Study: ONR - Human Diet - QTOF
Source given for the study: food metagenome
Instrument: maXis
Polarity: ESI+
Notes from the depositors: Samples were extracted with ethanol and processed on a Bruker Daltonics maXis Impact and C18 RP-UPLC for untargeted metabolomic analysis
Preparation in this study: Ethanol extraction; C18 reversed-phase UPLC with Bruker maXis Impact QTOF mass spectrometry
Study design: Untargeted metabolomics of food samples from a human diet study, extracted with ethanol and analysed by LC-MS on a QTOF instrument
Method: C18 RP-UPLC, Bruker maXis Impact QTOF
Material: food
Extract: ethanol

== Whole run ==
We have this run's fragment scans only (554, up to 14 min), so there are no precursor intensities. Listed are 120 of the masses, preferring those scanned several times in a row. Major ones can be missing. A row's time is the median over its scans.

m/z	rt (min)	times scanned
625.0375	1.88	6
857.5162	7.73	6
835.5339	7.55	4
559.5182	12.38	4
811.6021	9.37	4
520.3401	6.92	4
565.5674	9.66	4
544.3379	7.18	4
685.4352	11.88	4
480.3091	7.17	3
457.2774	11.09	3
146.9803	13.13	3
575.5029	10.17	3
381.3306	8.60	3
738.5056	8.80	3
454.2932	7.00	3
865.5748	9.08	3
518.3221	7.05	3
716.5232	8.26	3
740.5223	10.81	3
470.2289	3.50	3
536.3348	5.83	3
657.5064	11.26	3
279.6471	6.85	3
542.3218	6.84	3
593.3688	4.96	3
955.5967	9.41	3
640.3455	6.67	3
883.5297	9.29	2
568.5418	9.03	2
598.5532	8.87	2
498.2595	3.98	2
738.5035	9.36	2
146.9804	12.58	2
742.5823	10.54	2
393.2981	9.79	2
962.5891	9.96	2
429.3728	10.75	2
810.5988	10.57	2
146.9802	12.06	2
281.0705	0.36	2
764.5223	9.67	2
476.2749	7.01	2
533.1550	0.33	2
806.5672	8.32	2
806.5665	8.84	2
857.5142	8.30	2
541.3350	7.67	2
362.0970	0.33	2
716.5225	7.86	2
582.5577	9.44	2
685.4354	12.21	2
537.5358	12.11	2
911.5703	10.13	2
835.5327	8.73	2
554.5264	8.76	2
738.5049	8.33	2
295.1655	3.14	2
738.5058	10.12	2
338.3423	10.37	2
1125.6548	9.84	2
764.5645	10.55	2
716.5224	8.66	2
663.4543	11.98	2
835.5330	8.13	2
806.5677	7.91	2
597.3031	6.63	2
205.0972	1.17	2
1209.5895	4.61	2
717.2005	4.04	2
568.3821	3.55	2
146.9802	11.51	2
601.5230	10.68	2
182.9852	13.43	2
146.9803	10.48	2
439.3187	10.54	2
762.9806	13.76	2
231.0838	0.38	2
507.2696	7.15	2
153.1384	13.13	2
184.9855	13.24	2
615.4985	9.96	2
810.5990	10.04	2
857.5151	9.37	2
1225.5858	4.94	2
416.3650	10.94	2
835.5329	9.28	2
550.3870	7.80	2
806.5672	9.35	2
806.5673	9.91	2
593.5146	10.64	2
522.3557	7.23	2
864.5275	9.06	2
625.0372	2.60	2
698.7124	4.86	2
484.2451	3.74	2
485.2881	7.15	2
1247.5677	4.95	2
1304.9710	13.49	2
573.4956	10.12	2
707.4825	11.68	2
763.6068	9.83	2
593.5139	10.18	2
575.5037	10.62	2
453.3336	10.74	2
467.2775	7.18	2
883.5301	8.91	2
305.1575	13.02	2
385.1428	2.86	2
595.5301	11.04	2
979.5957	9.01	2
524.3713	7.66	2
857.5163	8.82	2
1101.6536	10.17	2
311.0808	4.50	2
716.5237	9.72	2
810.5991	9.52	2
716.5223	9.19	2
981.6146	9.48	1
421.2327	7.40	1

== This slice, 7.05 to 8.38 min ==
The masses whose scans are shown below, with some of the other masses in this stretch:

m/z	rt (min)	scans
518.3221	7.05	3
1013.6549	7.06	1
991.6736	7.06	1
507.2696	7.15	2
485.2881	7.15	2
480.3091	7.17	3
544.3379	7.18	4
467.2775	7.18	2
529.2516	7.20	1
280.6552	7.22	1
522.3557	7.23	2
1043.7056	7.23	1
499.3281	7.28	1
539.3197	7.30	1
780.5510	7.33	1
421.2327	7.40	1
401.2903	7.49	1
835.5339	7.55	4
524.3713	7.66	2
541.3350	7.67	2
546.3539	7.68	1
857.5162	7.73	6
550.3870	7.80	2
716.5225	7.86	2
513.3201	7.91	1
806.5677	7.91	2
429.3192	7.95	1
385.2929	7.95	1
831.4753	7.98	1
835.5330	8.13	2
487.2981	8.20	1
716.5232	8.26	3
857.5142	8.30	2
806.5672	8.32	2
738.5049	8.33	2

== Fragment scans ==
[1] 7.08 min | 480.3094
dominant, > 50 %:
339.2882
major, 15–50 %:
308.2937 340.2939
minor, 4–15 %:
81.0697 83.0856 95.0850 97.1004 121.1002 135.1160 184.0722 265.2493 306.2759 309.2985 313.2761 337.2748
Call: [M+H]+ of LPE 18:1, C23H46NO7P (rule-based lipid annotation). Double-bond position and branching are not determined.
Annotated peaks:
81.0697: C6H9+
83.0856: C6H11+
95.0850: C7H11+
97.1004: C7H13+
121.1002: C9H13+
135.1160: C10H15+
308.2937: C20H38NO+
337.2748: C21H37O3+
339.2882: C21H39O3+

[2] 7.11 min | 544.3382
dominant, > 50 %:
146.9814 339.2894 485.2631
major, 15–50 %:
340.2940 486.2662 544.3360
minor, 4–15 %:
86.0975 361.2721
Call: C26H52NNaO7P+; most likely C26H52NO7P as [M+Na]+. No structure assigned. Likely class: Glycerophospholipids.
Annotated peaks:
146.9814: C2H5NaO4P+
339.2894: C21H39O3+
485.2631: C23H43NaO7P+ (loss of C3H9N)
544.3360: C26H52NNaO7P+ (precursor)

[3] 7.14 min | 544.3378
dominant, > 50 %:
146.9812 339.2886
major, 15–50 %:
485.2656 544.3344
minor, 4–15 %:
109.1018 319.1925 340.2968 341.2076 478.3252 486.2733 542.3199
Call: C26H52NNaO7P+; most likely C26H52NO7P as [M+Na]+. No structure assigned. Likely class: Glycerophospholipids.
Annotated peaks:
109.1018: C8H13+
146.9812: C2H5NaO4P+
339.2886: C21H39O3+
341.2076: C15H34O6P+
478.3252: C22H50NNaO6P+ (loss of C4H2O)
485.2656: C23H43NaO7P+ (loss of C3H9N)
544.3344: C26H52NNaO7P+ (precursor)

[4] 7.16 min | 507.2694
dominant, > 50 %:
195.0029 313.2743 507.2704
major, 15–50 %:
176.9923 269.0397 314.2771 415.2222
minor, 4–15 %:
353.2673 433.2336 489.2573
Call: [M+Na]+ of LPG 16:0, C22H45O9P.
Annotated peaks:
176.9923: C3H7NaO5P+
195.0029: C3H9NaO6P+
269.0397: C6H15NaO8P+
313.2743: C19H37O3+
415.2222: C19H37NaO6P+ (loss of C3H8O3)
489.2573: C22H43NaO8P+ (loss of H2O)
507.2704: C22H45NaO9P+ (precursor)

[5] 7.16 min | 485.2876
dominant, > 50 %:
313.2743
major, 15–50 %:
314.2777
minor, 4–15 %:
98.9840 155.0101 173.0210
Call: Comes out with scan 4, and the two masses fit one molecule, C22H45O9P, as [M+Na]+ there and [M+H]+ here. Lipid LPG 16:0 (C22H45O9P, [M+H]+), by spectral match. The spectrum gives chain length, not branching or attachment site. Belongs to lysophosphatidylglycerol.
Annotated peaks:
155.0101: C3H8O5P+
173.0210: C3H10O6P+
313.2743: C19H37O3+

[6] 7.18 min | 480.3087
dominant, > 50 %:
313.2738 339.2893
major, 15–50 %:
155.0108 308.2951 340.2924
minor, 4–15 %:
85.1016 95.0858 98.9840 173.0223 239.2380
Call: Fragments are those of a lysophosphatidylethanolamine. Mass fits LPE 18:1, C23H46NO7P, as [M+H]+. Double-bond position and branching are not determined.
Annotated peaks:
85.1016: C6H13+
95.0858: C7H11+
98.9840: H4O4P+
155.0108: C3H8O5P+
308.2951: C20H38NO+
313.2738: C19H37O3+
339.2893: C21H39O3+

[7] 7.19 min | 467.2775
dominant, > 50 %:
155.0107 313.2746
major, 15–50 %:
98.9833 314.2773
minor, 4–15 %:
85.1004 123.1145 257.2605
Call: Composition C22H44O8P+; not identified further. Likely class: Glycerophospholipids.
Annotated peaks:
85.1004: C6H13+
98.9833: H4O4P+
155.0107: C3H8O5P+
313.2746: C19H37O3+

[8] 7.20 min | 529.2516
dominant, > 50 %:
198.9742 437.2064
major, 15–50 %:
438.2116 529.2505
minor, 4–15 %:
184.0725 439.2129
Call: Elutes with scan 4, and the two masses fit one molecule, C22H45O9P, as [M+Na]+ there and [M+2Na-H]+ here. Going by this scan only: Candidate ion formulas, none certain: C26H38N2NaO8+, score 0.28.

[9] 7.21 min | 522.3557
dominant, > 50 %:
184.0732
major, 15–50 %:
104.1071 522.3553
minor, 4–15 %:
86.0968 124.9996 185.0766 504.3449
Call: Appears at about the same time as scan 2, and together they fit one molecule, C26H52NO7P, as [M+Na]+ there and [M+H]+ here. Level 3: LPC 18:1 | C26H52NO7P | [M+H]+. The chain is known only by its carbons and double bonds.
Annotated peaks:
86.0968: C5H12N+
104.1071: C5H14NO+
124.9996: C2H6O4P+
184.0732: C5H15NO4P+
504.3449: C26H51NO6P+ (loss of H2O)
522.3553: C26H53NO7P+ (precursor)

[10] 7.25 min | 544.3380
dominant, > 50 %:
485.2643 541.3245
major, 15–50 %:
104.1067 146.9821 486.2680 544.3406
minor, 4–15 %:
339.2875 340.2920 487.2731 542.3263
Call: Appears at about the same time as scan 9, and together they fit one molecule, C26H52NO7P, as [M+H]+ there and [M+Na]+ here. That would make the ion C26H52NNaO7P+.
Annotated peaks:
104.1067: C5H14NO+
146.9821: C2H5NaO4P+
339.2875: C19H40NaO3+
485.2643: C23H43NaO7P+ (loss of C3H9N)
544.3406: C26H52NNaO7P+ (precursor)

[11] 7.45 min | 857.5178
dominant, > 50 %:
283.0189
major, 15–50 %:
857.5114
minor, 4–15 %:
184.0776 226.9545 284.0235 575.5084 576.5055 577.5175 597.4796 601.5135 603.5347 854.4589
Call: C43H79NaO13P+; most likely C43H79O13P as [M+Na]+. No structure assigned. Likely class: Glycerophospholipids.
Annotated peaks:
283.0189: C6H13NaO9P+
603.5347: C39H71O4+
857.5114: C43H79NaO13P+ (precursor)

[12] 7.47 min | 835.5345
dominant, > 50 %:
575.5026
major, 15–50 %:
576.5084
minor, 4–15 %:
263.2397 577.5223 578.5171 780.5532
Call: A weak lead: PI 34:2, C43H79O13P, [M+H]+.
Annotated peaks:
575.5026: C37H67O4+

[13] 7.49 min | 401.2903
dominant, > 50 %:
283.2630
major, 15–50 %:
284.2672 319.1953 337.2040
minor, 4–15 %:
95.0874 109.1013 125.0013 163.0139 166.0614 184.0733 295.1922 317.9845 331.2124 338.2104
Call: Tentative composition C22H41O6+. A better scan would help confirm this. Some main peaks are unassigned, so the spectrum may be mixed.

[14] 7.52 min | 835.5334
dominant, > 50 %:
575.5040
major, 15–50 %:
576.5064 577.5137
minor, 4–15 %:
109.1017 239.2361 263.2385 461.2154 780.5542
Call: A weak lead: PI 34:2, C43H79O13P, [M+H]+.
Annotated peaks:
109.1017: C8H13+
239.2361: C16H31O+
461.2154: C18H38O11P+
575.5040: C37H67O4+

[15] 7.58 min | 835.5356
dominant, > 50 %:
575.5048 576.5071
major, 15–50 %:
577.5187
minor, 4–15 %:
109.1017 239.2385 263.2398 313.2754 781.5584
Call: A weak lead: PI 34:2, C43H79O13P, [M+H]+.
Annotated peaks:
109.1017: C8H13+
575.5048: C37H67O4+
577.5187: C37H69O4+

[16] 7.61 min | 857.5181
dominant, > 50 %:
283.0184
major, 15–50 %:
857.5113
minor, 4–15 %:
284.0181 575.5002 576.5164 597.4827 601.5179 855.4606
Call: C43H79NaO13P+; most likely C43H79O13P as [M+Na]+. No structure assigned. Likely class: Glycerophospholipids.
Annotated peaks:
283.0184: C6H13NaO9P+
575.5002: C35H68NaO4+
857.5113: C43H79NaO13P+ (precursor)

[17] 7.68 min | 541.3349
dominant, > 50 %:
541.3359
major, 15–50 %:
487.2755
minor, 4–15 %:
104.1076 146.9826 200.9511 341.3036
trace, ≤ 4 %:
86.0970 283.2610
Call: Small ions: 104.1076 C5H14NO+, 86.0970 C5H12N+.

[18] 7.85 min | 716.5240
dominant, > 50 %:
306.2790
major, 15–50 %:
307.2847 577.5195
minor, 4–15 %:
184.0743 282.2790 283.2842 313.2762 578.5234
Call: Tentatively LNAPE 16:0/N-18:2, CCCCCC=CCC=CCCCCCCCC(=O)NCCOP(=O)(O)OCC(O)COC(=O)CCCCCCCCCCCCCCC or a related isomer (C39H74NO8P, [M+H]+). Likely class: Glycerophospholipids.
Annotated peaks:
282.2790: C18H36NO+
306.2790: C20H36NO+
313.2762: C22H35N+•
577.5195: C37H69O4+

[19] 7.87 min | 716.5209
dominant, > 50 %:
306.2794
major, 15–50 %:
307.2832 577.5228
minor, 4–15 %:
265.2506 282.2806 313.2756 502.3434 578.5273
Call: Tentatively LNAPE 16:0/N-18:2, CCCCCC=CCC=CCCCCCCCC(=O)NCCOP(=O)(O)OCC(O)COC(=O)CCCCCCCCCCCCCCC or a related isomer (C39H74NO8P, [M+H]+).
Annotated peaks:
306.2794: C20H36NO+
313.2756: C22H35N+•

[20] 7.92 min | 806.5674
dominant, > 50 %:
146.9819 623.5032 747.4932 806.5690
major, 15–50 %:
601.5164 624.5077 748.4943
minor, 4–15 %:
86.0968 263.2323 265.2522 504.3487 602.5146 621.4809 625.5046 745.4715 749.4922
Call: Tentative composition C44H82NNaO8P+.
Annotated peaks:
86.0968: C5H12N+
146.9819: C2H5NaO4P+
265.2522: C18H33O+
602.5146: C38H68NO4+
747.4932: C41H73NaO8P+ (loss of C3H9N)
806.5690: C44H82NNaO8P+ (precursor)

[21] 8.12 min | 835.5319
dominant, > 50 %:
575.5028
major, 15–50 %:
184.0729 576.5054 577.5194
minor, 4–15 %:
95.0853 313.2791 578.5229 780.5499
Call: A weak lead: PI 34:2, C43H79O13P, [M+H]+.
Annotated peaks:
95.0853: C7H11+
575.5028: C37H67O4+
577.5194: C37H69O4+

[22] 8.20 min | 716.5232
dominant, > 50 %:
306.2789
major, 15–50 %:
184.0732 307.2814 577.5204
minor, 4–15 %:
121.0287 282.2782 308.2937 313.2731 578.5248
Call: Tentatively LNAPE 16:0/N-18:2, CCCCCC=CCC=CCCCCCCCC(=O)NCCOP(=O)(O)OCC(O)COC(=O)CCCCCCCCCCCCCCC or a related isomer (C39H74NO8P, [M+H]+).
Annotated peaks:
121.0287: C7H5O2+
184.0732: C5H15NO4P+
282.2782: C18H36NO+
306.2789: C20H36NO+
308.2937: C20H38NO+
313.2731: C19H37O3+
577.5204: C37H69O4+

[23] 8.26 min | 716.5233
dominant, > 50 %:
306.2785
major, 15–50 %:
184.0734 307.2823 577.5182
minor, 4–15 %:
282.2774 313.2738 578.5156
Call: Tentatively LNAPE 16:0/N-18:2, CCCCCC=CCC=CCCCCCCCC(=O)NCCOP(=O)(O)OCC(O)COC(=O)CCCCCCCCCCCCCCC or a related isomer (C39H74NO8P, [M+H]+). Likely class: Glycerophospholipids.
Annotated peaks:
184.0734: C5H15NO4P+
306.2785: C20H36NO+
313.2738: C19H37O3+
577.5182: C37H69O4+
578.5156: C36H68NO4+

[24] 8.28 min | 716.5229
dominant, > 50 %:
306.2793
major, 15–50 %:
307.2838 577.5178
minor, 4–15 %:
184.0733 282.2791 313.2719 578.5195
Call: Tentatively LNAPE 16:0/N-18:2, CCCCCC=CCC=CCCCCCCCC(=O)NCCOP(=O)(O)OCC(O)COC(=O)CCCCCCCCCCCCCCC or a related isomer (C39H74NO8P, [M+H]+). Likely class: Glycerophospholipids.
Annotated peaks:
184.0733: C5H15NO4P+
282.2791: C18H36NO+
306.2793: C20H36NO+
577.5178: C37H69O4+

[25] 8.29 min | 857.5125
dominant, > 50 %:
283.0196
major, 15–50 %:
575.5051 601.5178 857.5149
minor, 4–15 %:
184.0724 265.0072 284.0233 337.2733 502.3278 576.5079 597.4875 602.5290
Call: C43H79NaO13P+; most likely C43H79O13P as [M+Na]+. No structure assigned. Likely class: Glycerophospholipids.
Annotated peaks:
265.0072: C6H11NaO8P+
283.0196: C6H13NaO9P+
337.2733: C21H37O3+
575.5051: C37H67O4+
857.5149: C43H79NaO13P+ (precursor)

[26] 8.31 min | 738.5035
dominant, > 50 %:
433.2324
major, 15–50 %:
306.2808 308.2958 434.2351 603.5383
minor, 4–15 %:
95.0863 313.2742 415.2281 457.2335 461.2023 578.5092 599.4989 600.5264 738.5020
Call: Comes out with scan 22, and together they fit one molecule, C39H74NO8P, as [M+H]+ there and [M+Na]+ here. [M+Na]+ of C39H74NO8P; probably LNAPE 16:0/N-18:2, CCCCCC=CCC=CCCCCCCCC(=O)NCCOP(=O)(O)OCC(O)COC(=O)CCCCCCCCCCCCCCC or a near isomer. Likely class: Glycerophospholipids.
Annotated peaks:
95.0863: C7H11+
308.2958: C20H38NO+
313.2742: C19H37O3+
433.2324: C19H39NaO7P+
578.5092: C34H69NNaO4+
599.4989: C37H68NaO4+
738.5020: C39H74NNaO8P+ (precursor)

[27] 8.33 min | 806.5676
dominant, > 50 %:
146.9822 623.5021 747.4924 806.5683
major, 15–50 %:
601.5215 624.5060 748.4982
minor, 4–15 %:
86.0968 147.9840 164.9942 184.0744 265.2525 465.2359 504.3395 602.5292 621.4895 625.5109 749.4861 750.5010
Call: Tentative composition C44H82NNaO8P+. Likely class: Glycerophospholipids.
Annotated peaks:
86.0968: C5H12N+
146.9822: C2H5NaO4P+
265.2525: C18H33O+
465.2359: C23H39NaO6P+
621.4895: C41H65O4+
747.4924: C41H73NaO8P+ (loss of C3H9N)
806.5683: C44H82NNaO8P+ (precursor)

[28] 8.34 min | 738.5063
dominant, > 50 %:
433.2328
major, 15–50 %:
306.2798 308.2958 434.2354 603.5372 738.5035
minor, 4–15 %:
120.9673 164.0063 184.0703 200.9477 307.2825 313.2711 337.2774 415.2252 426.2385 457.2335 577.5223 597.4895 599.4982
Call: Appears at about the same time as scan 22, and together they fit one molecule, C39H74NO8P, as [M+H]+ there and [M+Na]+ here. That would make the ion C39H74NNaO8P+.
Annotated peaks:
306.2798: C20H36NO+
308.2958: C20H38NO+
415.2252: C21H36O6P+
433.2328: C19H39NaO7P+
599.4982: C37H68NaO4+
738.5035: C39H74NNaO8P+ (precursor)

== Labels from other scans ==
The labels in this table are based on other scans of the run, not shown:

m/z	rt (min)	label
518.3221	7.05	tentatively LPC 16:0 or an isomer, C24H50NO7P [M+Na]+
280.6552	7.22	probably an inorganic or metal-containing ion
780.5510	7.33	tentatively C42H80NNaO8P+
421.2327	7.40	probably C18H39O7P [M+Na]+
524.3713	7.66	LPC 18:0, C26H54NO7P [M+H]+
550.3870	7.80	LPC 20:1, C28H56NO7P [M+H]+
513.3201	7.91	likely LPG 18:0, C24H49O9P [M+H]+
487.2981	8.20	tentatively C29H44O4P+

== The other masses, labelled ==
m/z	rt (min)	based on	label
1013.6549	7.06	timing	probably [2M+Na]+ of the molecule that gives 518.3221 (tentatively LPC 16:0 or an isomer)
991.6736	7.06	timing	probably [2M+H]+ of the molecule that gives 518.3221 (tentatively LPC 16:0 or an isomer)
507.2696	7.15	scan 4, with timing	probably [M+Na]+ of the molecule that gives 485.2881 (putatively LPG 16:0)
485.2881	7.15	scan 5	putatively LPG 16:0, C22H45O9P [M+H]+
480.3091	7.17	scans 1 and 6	LPE 18:1, C23H46NO7P [M+H]+
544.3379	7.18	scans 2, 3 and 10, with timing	probably [M+Na]+ of the molecule that gives 522.3557 (LPC 18:1)
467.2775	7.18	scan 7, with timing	probably [M+H-H2O]+ of the molecule that gives 485.2881 (putatively LPG 16:0)
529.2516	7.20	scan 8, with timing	probably [M+2Na-H]+ of the molecule that gives 485.2881 (putatively LPG 16:0)
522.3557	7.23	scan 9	LPC 18:1, C26H52NO7P [M+H]+
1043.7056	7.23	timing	probably [2M+H]+ of the molecule that gives 522.3557 (LPC 18:1)
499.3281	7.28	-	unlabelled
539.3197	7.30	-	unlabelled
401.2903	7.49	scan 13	tentatively C22H41O6+ (the spectrum may be mixed)
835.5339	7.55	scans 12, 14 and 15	tentatively PI 34:2, C43H79O13P [M+H]+
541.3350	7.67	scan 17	unlabelled
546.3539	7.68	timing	probably [M+Na]+ of the molecule that gives 524.3713 (LPC 18:0)
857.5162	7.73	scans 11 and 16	probably C43H79O13P [M+Na]+
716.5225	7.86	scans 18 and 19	tentatively LNAPE 16:0/N-18:2 or an isomer, C39H74NO8P [M+H]+
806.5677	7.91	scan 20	tentatively C44H82NNaO8P+
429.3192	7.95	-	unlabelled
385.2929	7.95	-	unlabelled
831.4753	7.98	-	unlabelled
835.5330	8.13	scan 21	tentatively PI 34:2, C43H79O13P [M+H]+
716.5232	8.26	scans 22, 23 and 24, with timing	probably [M+H]+ of the molecule that gives 738.5049 (likely LNAPE 16:0/N-18:2 or an isomer)
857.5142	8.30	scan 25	probably C43H79O13P [M+Na]+
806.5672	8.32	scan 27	tentatively C44H82NNaO8P+
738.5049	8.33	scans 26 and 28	likely LNAPE 16:0/N-18:2 or an isomer, C39H74NO8P [M+Na]+

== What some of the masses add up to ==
- At 7.05 min, 3 masses probably come from one molecule, tentatively LPC 16:0 or an isomer (C24H50NO7P): 518.3221 [M+Na]+, 991.6736 [2M+H]+ and 1013.6549 [2M+Na]+.
- At 7.15 min, 4 masses probably come from one molecule, putatively LPG 16:0 (C22H45O9P): 485.2881 [M+H]+, 507.2696 [M+Na]+, 467.2775 [M+H-H2O]+ and 529.2516 [M+2Na-H]+.
- At 7.23 min, 3 masses probably come from one molecule, LPC 18:1 (C26H52NO7P): 522.3557 [M+H]+, 544.3379 [M+Na]+ and 1043.7056 [2M+H]+.
- At 7.66 min, 2 masses probably come from one molecule, LPC 18:0 (C26H54NO7P): 524.3713 [M+H]+ and 546.3539 [M+Na]+.
- At 8.33 min, 2 masses probably come from one molecule, likely LNAPE 16:0/N-18:2 or an isomer (C39H74NO8P): 738.5049 [M+Na]+ and 716.5232 [M+H]+.